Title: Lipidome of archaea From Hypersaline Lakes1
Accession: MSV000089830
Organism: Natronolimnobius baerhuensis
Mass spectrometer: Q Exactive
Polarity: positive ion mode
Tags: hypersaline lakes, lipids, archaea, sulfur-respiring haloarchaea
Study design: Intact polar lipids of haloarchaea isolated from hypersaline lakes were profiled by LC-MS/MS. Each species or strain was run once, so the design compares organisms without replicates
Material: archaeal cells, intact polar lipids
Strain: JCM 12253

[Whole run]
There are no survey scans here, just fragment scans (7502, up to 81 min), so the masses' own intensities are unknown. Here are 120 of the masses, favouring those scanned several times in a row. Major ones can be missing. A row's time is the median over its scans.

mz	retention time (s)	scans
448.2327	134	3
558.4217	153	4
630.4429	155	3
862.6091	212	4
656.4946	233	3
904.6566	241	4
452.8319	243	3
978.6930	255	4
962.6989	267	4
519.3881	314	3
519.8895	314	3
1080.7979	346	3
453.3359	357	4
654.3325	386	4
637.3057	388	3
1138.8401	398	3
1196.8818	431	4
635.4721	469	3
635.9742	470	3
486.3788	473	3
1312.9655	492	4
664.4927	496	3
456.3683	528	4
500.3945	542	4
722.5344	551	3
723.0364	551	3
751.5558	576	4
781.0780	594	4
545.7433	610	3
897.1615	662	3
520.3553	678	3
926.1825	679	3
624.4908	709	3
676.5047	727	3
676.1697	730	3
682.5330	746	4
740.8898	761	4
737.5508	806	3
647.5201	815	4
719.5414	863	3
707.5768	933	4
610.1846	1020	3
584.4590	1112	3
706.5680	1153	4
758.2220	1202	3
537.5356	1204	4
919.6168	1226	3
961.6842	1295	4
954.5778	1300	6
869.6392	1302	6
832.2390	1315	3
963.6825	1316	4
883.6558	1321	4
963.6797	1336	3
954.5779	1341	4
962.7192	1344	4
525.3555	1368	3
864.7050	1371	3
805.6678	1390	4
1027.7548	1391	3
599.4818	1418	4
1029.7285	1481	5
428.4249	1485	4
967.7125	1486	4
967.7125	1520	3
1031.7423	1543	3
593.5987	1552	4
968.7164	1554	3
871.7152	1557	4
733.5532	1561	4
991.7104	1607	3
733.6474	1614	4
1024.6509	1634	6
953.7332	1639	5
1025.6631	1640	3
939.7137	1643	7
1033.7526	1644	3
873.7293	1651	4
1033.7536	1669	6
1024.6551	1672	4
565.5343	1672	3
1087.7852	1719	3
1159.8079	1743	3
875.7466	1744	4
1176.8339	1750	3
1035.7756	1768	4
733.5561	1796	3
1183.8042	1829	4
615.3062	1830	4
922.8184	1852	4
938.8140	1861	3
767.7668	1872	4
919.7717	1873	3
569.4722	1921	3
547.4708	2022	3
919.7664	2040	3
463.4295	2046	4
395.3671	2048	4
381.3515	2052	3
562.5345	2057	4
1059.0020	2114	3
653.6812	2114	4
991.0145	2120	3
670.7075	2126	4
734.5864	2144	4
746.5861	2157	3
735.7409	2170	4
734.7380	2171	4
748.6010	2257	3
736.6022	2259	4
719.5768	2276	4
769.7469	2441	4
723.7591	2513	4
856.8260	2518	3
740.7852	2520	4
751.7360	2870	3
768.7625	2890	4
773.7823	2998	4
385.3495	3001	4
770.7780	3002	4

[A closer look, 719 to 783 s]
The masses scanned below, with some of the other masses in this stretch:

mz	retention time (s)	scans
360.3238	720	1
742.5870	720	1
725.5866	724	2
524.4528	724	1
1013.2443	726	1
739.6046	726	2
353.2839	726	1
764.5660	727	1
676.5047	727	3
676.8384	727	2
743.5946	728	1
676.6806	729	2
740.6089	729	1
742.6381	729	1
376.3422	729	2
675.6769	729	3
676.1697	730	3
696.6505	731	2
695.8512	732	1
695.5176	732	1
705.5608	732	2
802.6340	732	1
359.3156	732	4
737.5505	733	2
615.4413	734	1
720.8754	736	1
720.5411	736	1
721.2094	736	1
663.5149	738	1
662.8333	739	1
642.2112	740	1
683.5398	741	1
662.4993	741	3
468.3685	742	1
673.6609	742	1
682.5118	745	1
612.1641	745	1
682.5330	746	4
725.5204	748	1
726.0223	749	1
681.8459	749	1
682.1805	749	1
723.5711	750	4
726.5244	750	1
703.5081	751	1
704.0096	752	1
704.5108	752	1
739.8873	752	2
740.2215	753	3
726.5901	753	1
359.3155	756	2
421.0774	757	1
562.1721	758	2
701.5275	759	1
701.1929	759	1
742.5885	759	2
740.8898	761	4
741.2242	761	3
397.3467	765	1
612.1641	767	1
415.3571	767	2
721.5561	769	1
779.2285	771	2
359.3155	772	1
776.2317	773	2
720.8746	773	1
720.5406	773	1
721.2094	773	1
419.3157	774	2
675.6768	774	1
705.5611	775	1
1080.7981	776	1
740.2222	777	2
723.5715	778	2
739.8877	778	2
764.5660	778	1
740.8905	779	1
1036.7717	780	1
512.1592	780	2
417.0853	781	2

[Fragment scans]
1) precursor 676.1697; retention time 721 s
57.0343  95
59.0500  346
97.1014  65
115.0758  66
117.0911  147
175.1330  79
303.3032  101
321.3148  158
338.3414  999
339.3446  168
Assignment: Low-mass fragments fit 117.0911 C6H13O2+, 115.0758 C6H11O2+, 97.1014 C7H13+, 57.0343 C3H5O+. Formula: undetermined. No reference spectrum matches.

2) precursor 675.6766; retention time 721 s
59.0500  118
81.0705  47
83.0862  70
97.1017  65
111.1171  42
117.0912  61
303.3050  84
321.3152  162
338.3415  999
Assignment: The ion is C44H87N2O2+.

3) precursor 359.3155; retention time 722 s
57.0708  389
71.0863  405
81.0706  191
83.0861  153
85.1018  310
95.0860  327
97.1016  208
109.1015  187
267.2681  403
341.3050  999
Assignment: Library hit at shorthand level: MG 18:0 | C21H42O4 | [M+H]+. The spectrum gives chain length, not branching or attachment site.
Annotated peaks:
  57.0708: C4H9+
  71.0863: C5H11+
  81.0706: C6H9+
  83.0861: C6H11+
  85.1018: C6H13+
  95.0860: C7H11+
  97.1016: C7H13+
  109.1015: C8H13+

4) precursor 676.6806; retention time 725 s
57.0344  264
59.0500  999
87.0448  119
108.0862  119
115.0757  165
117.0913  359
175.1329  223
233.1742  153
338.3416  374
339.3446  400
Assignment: The ion is C44H87N2O2+. What was isolated is the M+1 isotope of that ion. Confidence 0.92.

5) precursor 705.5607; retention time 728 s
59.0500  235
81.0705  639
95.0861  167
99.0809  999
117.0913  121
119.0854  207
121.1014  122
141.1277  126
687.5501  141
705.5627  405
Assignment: Candidate ion formulas, none certain: C50H73O2+, score 0.82. The first would be C50H72O2 as [M+H]+. Assuming C50H73O2+: fragments: 141.1277 C9H17O+, 121.1014 C9H13+, 119.0854 C9H11+, 117.0913 C6H13O2+, 99.0809 C6H11O+, 95.0861 C7H11+, 81.0705 C6H9+, 59.0500 C3H7O+. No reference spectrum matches.

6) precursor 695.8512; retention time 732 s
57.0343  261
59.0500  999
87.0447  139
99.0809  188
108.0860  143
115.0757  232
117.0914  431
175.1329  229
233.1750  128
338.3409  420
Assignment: Low-mass fragments fit 117.0914 C6H13O2+, 115.0757 C6H11O2+, 99.0809 C6H11O+, 87.0447 C4H7O2+. Formula: undetermined. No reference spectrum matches.

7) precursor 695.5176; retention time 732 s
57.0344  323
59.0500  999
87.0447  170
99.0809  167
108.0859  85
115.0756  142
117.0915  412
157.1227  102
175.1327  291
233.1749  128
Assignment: Low-mass fragments fit 157.1227 C9H17O2+, 117.0915 C6H13O2+, 115.0756 C6H11O2+, 99.0809 C6H11O+, 87.0447 C4H7O2+. Formula: undetermined. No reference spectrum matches.

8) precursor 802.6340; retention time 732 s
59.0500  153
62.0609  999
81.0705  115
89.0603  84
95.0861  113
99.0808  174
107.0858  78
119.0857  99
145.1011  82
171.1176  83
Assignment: Low-mass fragments fit 171.1176 C13H15+, 119.0857 C9H11+, 107.0858 C8H11+, 99.0808 C6H11O+, 95.0861 C7H11+, 89.0603 C4H9O2+, 81.0705 C6H9+. Formula: undetermined. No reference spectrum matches.

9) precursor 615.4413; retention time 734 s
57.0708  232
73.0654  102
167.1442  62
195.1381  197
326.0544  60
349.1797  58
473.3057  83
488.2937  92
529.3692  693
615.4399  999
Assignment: Low-mass fragments fit 167.1442 C11H19O+, 73.0654 C4H9O+. Formula: undetermined. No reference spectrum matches.

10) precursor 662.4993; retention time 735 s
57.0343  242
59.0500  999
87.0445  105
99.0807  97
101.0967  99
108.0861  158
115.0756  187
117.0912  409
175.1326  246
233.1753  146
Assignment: Low-mass fragments fit 117.0912 C6H13O2+, 115.0756 C6H11O2+, 101.0967 C6H13O+, 99.0807 C6H11O+, 87.0445 C4H7O2+. Formula: undetermined. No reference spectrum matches.

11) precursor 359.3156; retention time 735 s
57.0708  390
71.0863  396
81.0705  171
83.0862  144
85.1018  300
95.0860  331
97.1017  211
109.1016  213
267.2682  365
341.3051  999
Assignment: Lipid MG 18:0 (C21H42O4, [M+H]+), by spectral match.
Annotated peaks:
  57.0708: C4H9+
  71.0863: C5H11+
  81.0705: C6H9+
  83.0862: C6H11+
  85.1018: C6H13+
  95.0860: C7H11+
  97.1017: C7H13+
  109.1016: C8H13+

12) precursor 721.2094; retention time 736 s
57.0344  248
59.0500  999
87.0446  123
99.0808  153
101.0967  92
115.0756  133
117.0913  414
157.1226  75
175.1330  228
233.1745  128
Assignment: Low-mass fragments fit 157.1226 C9H17O2+, 117.0913 C6H13O2+, 115.0756 C6H11O2+, 101.0967 C6H13O+, 99.0808 C6H11O+, 87.0446 C4H7O2+. Formula: undetermined. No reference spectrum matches.

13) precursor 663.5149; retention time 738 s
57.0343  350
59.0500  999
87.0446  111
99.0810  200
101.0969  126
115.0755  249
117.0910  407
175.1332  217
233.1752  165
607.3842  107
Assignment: Low-mass fragments fit 117.0910 C6H13O2+, 115.0755 C6H11O2+, 101.0969 C6H13O+, 99.0810 C6H11O+, 87.0446 C4H7O2+. Formula: undetermined. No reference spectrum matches.

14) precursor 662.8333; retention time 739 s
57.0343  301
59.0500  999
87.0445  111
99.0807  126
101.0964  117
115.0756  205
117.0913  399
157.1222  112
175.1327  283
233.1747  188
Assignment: Low-mass fragments fit 117.0913 C6H13O2+, 115.0756 C6H11O2+, 101.0964 C6H13O+, 99.0807 C6H11O+, 87.0445 C4H7O2+. Formula: undetermined. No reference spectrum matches.

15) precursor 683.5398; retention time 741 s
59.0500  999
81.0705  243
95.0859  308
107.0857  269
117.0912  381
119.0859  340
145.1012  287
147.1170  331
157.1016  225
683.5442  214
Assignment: Low-mass fragments fit 157.1016 C12H13+, 147.1170 C11H15+, 145.1012 C11H13+, 119.0859 C9H11+, 117.0912 C6H13O2+, 107.0857 C8H11+, 95.0859 C7H11+, 81.0705 C6H9+. Formula: undetermined. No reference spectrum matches.

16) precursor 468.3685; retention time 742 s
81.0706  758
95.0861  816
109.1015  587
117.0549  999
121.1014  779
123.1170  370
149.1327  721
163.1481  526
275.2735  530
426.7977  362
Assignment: C27H50NO5+; most likely C27H46O5 as [M+NH4]+. No structure assigned. Confidence 0.99.
Annotated peaks:
  81.0706: C6H9+
  95.0861: C7H11+
  109.1015: C8H13+
  117.0549: C5H9O3+
  121.1014: C9H13+
  123.1170: C9H15+
  149.1327: C11H17+
  163.1481: C12H19+

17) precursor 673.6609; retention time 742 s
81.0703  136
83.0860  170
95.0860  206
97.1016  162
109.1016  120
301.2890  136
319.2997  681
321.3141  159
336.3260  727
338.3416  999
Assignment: Low-mass fragments fit 109.1016 C8H13+, 97.1016 C7H13+, 95.0860 C7H11+, 83.0860 C6H11+, 81.0703 C6H9+. Formula: undetermined. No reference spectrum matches.

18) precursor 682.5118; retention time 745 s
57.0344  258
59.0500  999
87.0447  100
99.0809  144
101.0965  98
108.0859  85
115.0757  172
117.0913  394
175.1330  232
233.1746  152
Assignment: Low-mass fragments fit 117.0913 C6H13O2+, 115.0757 C6H11O2+, 101.0965 C6H13O+, 99.0809 C6H11O+, 87.0447 C4H7O2+. Formula: undetermined. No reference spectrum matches.

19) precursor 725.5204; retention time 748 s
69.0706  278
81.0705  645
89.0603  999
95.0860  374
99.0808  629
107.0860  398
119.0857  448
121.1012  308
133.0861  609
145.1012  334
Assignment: Candidate ion formulas, none certain: C41H73O10+, score 0.75. The first would be C41H72O10 as [M+H]+. Assuming C41H73O10+: assigned product ions: 145.1012 C11H13+, 121.1012 C9H13+, 119.0857 C9H11+, 107.0860 C8H11+, 99.0808 C6H11O+, 95.0860 C7H11+, 81.0705 C6H9+, 69.0706 C5H9+. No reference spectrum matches.

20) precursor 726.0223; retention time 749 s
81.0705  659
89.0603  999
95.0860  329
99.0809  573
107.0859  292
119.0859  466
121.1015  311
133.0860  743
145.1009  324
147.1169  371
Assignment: Low-mass fragments fit 133.0860 C6H13O3+, 121.1015 C9H13+, 119.0859 C9H11+, 107.0859 C8H11+, 99.0809 C6H11O+, 95.0860 C7H11+, 89.0603 C4H9O2+, 81.0705 C6H9+. Formula: undetermined. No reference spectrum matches.

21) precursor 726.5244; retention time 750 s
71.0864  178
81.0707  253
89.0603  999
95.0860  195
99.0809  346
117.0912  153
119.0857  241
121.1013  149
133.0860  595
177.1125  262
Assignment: Low-mass fragments fit 133.0860 C6H13O3+, 121.1013 C9H13+, 119.0857 C9H11+, 117.0912 C6H13O2+, 99.0809 C6H11O+, 95.0860 C7H11+, 89.0603 C4H9O2+, 81.0707 C6H9+. Formula: undetermined. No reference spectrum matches.

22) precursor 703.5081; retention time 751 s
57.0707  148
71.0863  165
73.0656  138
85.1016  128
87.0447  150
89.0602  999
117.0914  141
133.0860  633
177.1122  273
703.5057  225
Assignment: Low-mass fragments fit 117.0914 C6H13O2+, 89.0602 C4H9O2+, 87.0447 C4H7O2+, 85.1016 C6H13+, 73.0656 C4H9O+, 71.0863 C5H11+, 57.0707 C4H9+. Formula: undetermined. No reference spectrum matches.

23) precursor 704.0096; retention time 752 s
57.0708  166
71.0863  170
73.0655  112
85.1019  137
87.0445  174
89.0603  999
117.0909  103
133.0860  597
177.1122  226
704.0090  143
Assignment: Low-mass fragments fit 133.0860 C6H13O3+, 89.0603 C4H9O2+, 87.0445 C4H7O2+, 85.1019 C6H13+, 73.0655 C4H9O+, 71.0863 C5H11+. Formula: undetermined. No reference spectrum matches.

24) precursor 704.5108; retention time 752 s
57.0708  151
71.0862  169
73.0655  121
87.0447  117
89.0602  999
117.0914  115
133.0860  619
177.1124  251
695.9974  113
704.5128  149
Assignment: Low-mass fragments fit 133.0860 C6H13O3+, 117.0914 C6H13O2+, 89.0602 C4H9O2+, 87.0447 C4H7O2+, 73.0655 C4H9O+, 71.0862 C5H11+. Formula: undetermined. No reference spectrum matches.

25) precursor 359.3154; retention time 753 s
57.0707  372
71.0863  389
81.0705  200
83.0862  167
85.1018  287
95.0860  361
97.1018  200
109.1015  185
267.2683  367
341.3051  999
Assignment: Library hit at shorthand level: MG 18:0 | C21H42O4 | [M+H]+. The spectrum gives chain length, not branching or attachment site.
Annotated peaks:
  57.0707: C4H9+
  71.0863: C5H11+
  81.0705: C6H9+
  83.0862: C6H11+
  85.1018: C6H13+
  95.0860: C7H11+
  97.1018: C7H13+
  109.1015: C8H13+

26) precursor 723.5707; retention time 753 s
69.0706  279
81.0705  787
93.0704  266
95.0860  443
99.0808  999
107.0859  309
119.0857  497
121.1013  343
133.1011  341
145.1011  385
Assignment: Low-mass fragments fit 121.1013 C9H13+, 119.0857 C9H11+, 107.0859 C8H11+, 99.0808 C6H11O+, 95.0860 C7H11+, 93.0704 C7H9+, 81.0705 C6H9+, 69.0706 C5H9+. Formula: undetermined. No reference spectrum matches.

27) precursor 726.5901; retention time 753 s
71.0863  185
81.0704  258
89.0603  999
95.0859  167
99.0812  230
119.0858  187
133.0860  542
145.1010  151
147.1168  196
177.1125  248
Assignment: Low-mass fragments fit 133.0860 C6H13O3+, 119.0858 C9H11+, 99.0812 C6H11O+, 95.0859 C7H11+, 89.0603 C4H9O2+, 81.0704 C6H9+, 71.0863 C5H11+. Formula: undetermined. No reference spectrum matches.

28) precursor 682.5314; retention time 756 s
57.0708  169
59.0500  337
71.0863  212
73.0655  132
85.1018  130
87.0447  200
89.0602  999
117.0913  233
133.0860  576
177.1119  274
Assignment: Low-mass fragments fit 117.0913 C6H13O2+, 89.0602 C4H9O2+, 87.0447 C4H7O2+, 85.1018 C6H13+, 73.0655 C4H9O+, 71.0863 C5H11+. Formula: undetermined. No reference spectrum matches.

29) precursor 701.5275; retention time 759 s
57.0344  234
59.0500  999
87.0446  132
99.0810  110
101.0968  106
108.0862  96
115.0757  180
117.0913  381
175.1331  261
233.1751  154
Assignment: Low-mass fragments fit 117.0913 C6H13O2+, 115.0757 C6H11O2+, 101.0968 C6H13O+, 99.0810 C6H11O+, 87.0446 C4H7O2+. Formula: undetermined. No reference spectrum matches.

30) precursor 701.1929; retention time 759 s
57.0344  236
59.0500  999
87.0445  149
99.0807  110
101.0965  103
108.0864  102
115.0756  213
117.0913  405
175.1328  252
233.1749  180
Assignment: Low-mass fragments fit 117.0913 C6H13O2+, 115.0756 C6H11O2+, 101.0965 C6H13O+, 99.0807 C6H11O+, 87.0445 C4H7O2+. Formula: undetermined. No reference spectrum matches.

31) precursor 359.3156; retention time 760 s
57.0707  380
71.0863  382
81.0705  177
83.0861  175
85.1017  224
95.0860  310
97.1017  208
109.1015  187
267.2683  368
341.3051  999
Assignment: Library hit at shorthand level: MG 18:0 | C21H42O4 | [M+H]+. The spectrum gives chain length, not branching or attachment site.
Annotated peaks:
  57.0707: C4H9+
  71.0863: C5H11+
  81.0705: C6H9+
  83.0861: C6H11+
  85.1017: C6H13+
  95.0860: C7H11+
  97.1017: C7H13+
  109.1015: C8H13+

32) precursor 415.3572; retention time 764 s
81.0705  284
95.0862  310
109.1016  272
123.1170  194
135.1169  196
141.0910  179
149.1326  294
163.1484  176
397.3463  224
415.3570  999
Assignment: The ion is C28H47O2+. Confidence 1.00.
Annotated peaks:
  81.0705: C6H9+
  95.0862: C7H11+
  109.1016: C8H13+
  123.1170: C9H15+
  135.1169: C10H15+
  141.0910: C8H13O2+
  149.1326: C11H17+
  163.1484: C12H19+
  415.3570: C28H47O2+ (precursor)

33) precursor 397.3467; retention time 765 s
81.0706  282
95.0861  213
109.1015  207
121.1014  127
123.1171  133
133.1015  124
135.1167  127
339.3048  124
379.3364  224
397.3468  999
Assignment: The ion is C28H45O+. Confidence 1.00.
Annotated peaks:
  81.0706: C6H9+
  95.0861: C7H11+
  109.1015: C8H13+
  121.1014: C9H13+
  123.1171: C9H15+
  133.1015: C10H13+
  135.1167: C10H15+
  339.3048: C25H39+ (C3H6O lost)
  379.3364: C28H43+ (H2O lost)
  397.3468: C28H45O+ (precursor)

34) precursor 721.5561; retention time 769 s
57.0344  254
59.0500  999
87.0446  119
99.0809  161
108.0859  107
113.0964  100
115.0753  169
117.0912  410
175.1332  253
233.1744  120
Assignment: Low-mass fragments fit 117.0912 C6H13O2+, 113.0964 C7H13O+, 99.0809 C6H11O+, 87.0446 C4H7O2+. Formula: undetermined. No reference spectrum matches.

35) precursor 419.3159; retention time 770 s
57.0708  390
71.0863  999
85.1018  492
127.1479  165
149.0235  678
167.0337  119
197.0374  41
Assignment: Level 2: Bis(3,5,5-trimethylhexyl) phthalate | C26H42O4 | [M+H]+ | CC(CCOC(=O)c1ccccc1C(=O)OCCC(C)CC(C)(C)C)CC(C)(C)C Isomers are not excluded.
Annotated peaks:
  57.0708: C4H9+
  71.0863: C5H11+
  85.1018: C6H13+
  127.1479: C9H19+
  149.0235: C8H5O3+
  167.0337: C8H7O4+

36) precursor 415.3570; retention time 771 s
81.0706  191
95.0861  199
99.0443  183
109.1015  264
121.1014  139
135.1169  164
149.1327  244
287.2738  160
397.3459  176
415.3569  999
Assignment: The ion is C28H47O2+. Confidence 0.99.
Annotated peaks:
  81.0706: C6H9+
  95.0861: C7H11+
  99.0443: C5H7O2+
  109.1015: C8H13+
  121.1014: C9H13+
  135.1169: C10H15+
  149.1327: C11H17+
  287.2738: C21H35+ (C7H12O2 lost)
  415.3569: C28H47O2+ (precursor)

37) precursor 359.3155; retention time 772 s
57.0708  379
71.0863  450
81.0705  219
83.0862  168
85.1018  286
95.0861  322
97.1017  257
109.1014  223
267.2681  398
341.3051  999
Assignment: Lipid MG 18:0 (C21H42O4, [M+H]+), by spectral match.
Annotated peaks:
  57.0708: C4H9+
  71.0863: C5H11+
  81.0705: C6H9+
  83.0862: C6H11+
  85.1018: C6H13+
  95.0861: C7H11+
  97.1017: C7H13+
  109.1014: C8H13+

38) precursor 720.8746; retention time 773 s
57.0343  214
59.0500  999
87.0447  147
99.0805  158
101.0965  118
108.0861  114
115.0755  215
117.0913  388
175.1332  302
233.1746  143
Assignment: Low-mass fragments fit 117.0913 C6H13O2+, 115.0755 C6H11O2+, 101.0965 C6H13O+, 99.0805 C6H11O+, 87.0447 C4H7O2+. Formula: undetermined. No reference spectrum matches.

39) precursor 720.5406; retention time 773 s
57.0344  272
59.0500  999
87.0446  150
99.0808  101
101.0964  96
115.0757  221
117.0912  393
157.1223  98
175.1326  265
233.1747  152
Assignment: Low-mass fragments fit 117.0912 C6H13O2+, 115.0757 C6H11O2+, 101.0964 C6H13O+, 99.0808 C6H11O+, 87.0446 C4H7O2+. Formula: undetermined. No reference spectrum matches.

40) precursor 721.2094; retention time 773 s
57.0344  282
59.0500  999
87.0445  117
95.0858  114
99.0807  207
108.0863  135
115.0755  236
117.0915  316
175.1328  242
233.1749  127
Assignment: Low-mass fragments fit 117.0915 C6H13O2+, 115.0755 C6H11O2+, 99.0807 C6H11O+, 95.0858 C7H11+, 87.0445 C4H7O2+. Formula: undetermined. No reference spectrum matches.

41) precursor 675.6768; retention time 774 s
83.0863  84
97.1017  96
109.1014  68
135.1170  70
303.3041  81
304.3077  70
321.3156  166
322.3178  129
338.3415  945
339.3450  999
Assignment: The ion is C44H87N2O2+. Some main peaks are unassigned, so the spectrum may be mixed.

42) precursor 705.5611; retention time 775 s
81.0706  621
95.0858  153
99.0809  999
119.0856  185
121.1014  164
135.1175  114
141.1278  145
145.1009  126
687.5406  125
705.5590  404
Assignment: Candidate ion formulas, none certain: C50H73O2+, score 0.55. The first would be C50H72O2 as [M+H]+. Assuming C50H73O2+: fragment formulas: 145.1009 C11H13+, 141.1278 C9H17O+, 135.1175 C10H15+, 121.1014 C9H13+, 119.0856 C9H11+, 99.0809 C6H11O+, 95.0858 C7H11+, 81.0706 C6H9+. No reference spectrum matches.

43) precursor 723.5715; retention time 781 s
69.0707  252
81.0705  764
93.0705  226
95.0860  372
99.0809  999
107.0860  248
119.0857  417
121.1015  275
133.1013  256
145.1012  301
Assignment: Low-mass fragments fit 133.1013 C10H13+, 121.1015 C9H13+, 119.0857 C9H11+, 107.0860 C8H11+, 99.0809 C6H11O+, 95.0860 C7H11+, 93.0705 C7H9+, 81.0705 C6H9+. Formula: undetermined. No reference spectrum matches.

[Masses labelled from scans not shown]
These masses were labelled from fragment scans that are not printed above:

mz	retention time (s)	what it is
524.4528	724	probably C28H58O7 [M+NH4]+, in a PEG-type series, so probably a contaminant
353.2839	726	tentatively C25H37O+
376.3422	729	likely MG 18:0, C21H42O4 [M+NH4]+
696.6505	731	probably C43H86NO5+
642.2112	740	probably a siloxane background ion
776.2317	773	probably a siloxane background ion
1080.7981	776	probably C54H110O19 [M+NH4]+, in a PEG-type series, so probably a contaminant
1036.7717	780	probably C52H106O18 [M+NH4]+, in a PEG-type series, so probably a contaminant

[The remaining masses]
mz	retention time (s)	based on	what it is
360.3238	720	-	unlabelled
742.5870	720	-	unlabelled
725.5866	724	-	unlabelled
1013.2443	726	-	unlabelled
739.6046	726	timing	probably [2M+Na]+ of the molecule that gives 376.3422 (likely MG 18:0)
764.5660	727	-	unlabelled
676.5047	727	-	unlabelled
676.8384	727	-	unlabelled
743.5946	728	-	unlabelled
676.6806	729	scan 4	perhaps an isotope peak of C44H87N2O2+
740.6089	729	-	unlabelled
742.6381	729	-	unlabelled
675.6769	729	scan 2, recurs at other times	probably C44H87N2O2+ (perhaps background, or a peak's tail)
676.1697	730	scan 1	unlabelled
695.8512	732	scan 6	unlabelled
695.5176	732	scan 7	unlabelled
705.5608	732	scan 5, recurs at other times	unlabelled (perhaps background, or a peak's tail)
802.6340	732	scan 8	unlabelled
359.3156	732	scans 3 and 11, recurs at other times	putatively MG 18:0, C21H42O4 [M+H]+ (perhaps background, or a peak's tail)
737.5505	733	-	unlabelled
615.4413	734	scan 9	unlabelled
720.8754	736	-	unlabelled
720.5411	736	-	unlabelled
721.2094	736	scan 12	unlabelled
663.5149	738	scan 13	unlabelled
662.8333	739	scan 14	unlabelled
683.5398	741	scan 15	unlabelled
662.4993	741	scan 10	unlabelled
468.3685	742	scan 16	probably C27H46O5 [M+NH4]+
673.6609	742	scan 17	unlabelled
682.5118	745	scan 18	unlabelled
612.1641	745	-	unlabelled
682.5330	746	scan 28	unlabelled
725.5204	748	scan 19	unlabelled
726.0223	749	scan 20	unlabelled
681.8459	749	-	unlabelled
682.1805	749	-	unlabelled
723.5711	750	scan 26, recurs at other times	unlabelled (perhaps background, or a peak's tail)
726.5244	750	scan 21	unlabelled
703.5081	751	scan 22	unlabelled
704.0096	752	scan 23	unlabelled
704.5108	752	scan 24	unlabelled
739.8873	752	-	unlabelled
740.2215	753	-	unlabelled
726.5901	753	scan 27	unlabelled
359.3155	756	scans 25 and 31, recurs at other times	putatively MG 18:0, C21H42O4 [M+H]+ (perhaps background, or a peak's tail)
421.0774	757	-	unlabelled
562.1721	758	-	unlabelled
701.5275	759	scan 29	unlabelled
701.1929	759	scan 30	unlabelled
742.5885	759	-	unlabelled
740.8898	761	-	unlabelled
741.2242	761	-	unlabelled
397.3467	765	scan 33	C28H45O+
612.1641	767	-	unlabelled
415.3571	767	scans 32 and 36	C28H47O2+
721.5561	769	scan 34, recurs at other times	unlabelled (perhaps background, or a peak's tail)
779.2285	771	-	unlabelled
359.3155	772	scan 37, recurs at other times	putatively MG 18:0, C21H42O4 [M+H]+ (perhaps background, or a peak's tail)
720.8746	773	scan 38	unlabelled
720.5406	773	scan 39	unlabelled
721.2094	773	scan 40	unlabelled
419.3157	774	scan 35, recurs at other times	putatively Bis(3,5,5-trimethylhexyl) phthalate or an isomer, C26H42O4 [M+H]+, usually a lab contaminant (perhaps background, or a peak's tail)
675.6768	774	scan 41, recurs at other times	probably C44H87N2O2+ (the spectrum may be mixed) (perhaps background, or a peak's tail)
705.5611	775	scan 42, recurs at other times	unlabelled (perhaps background, or a peak's tail)
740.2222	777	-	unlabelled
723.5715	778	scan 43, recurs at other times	unlabelled (perhaps background, or a peak's tail)
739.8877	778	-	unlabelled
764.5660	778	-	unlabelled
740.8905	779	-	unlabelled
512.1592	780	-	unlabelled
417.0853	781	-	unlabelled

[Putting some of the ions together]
- At 729 s, 2 masses probably come from one molecule, likely MG 18:0 (C21H42O4): 376.3422 [M+NH4]+ and 739.6046 [2M+Na]+.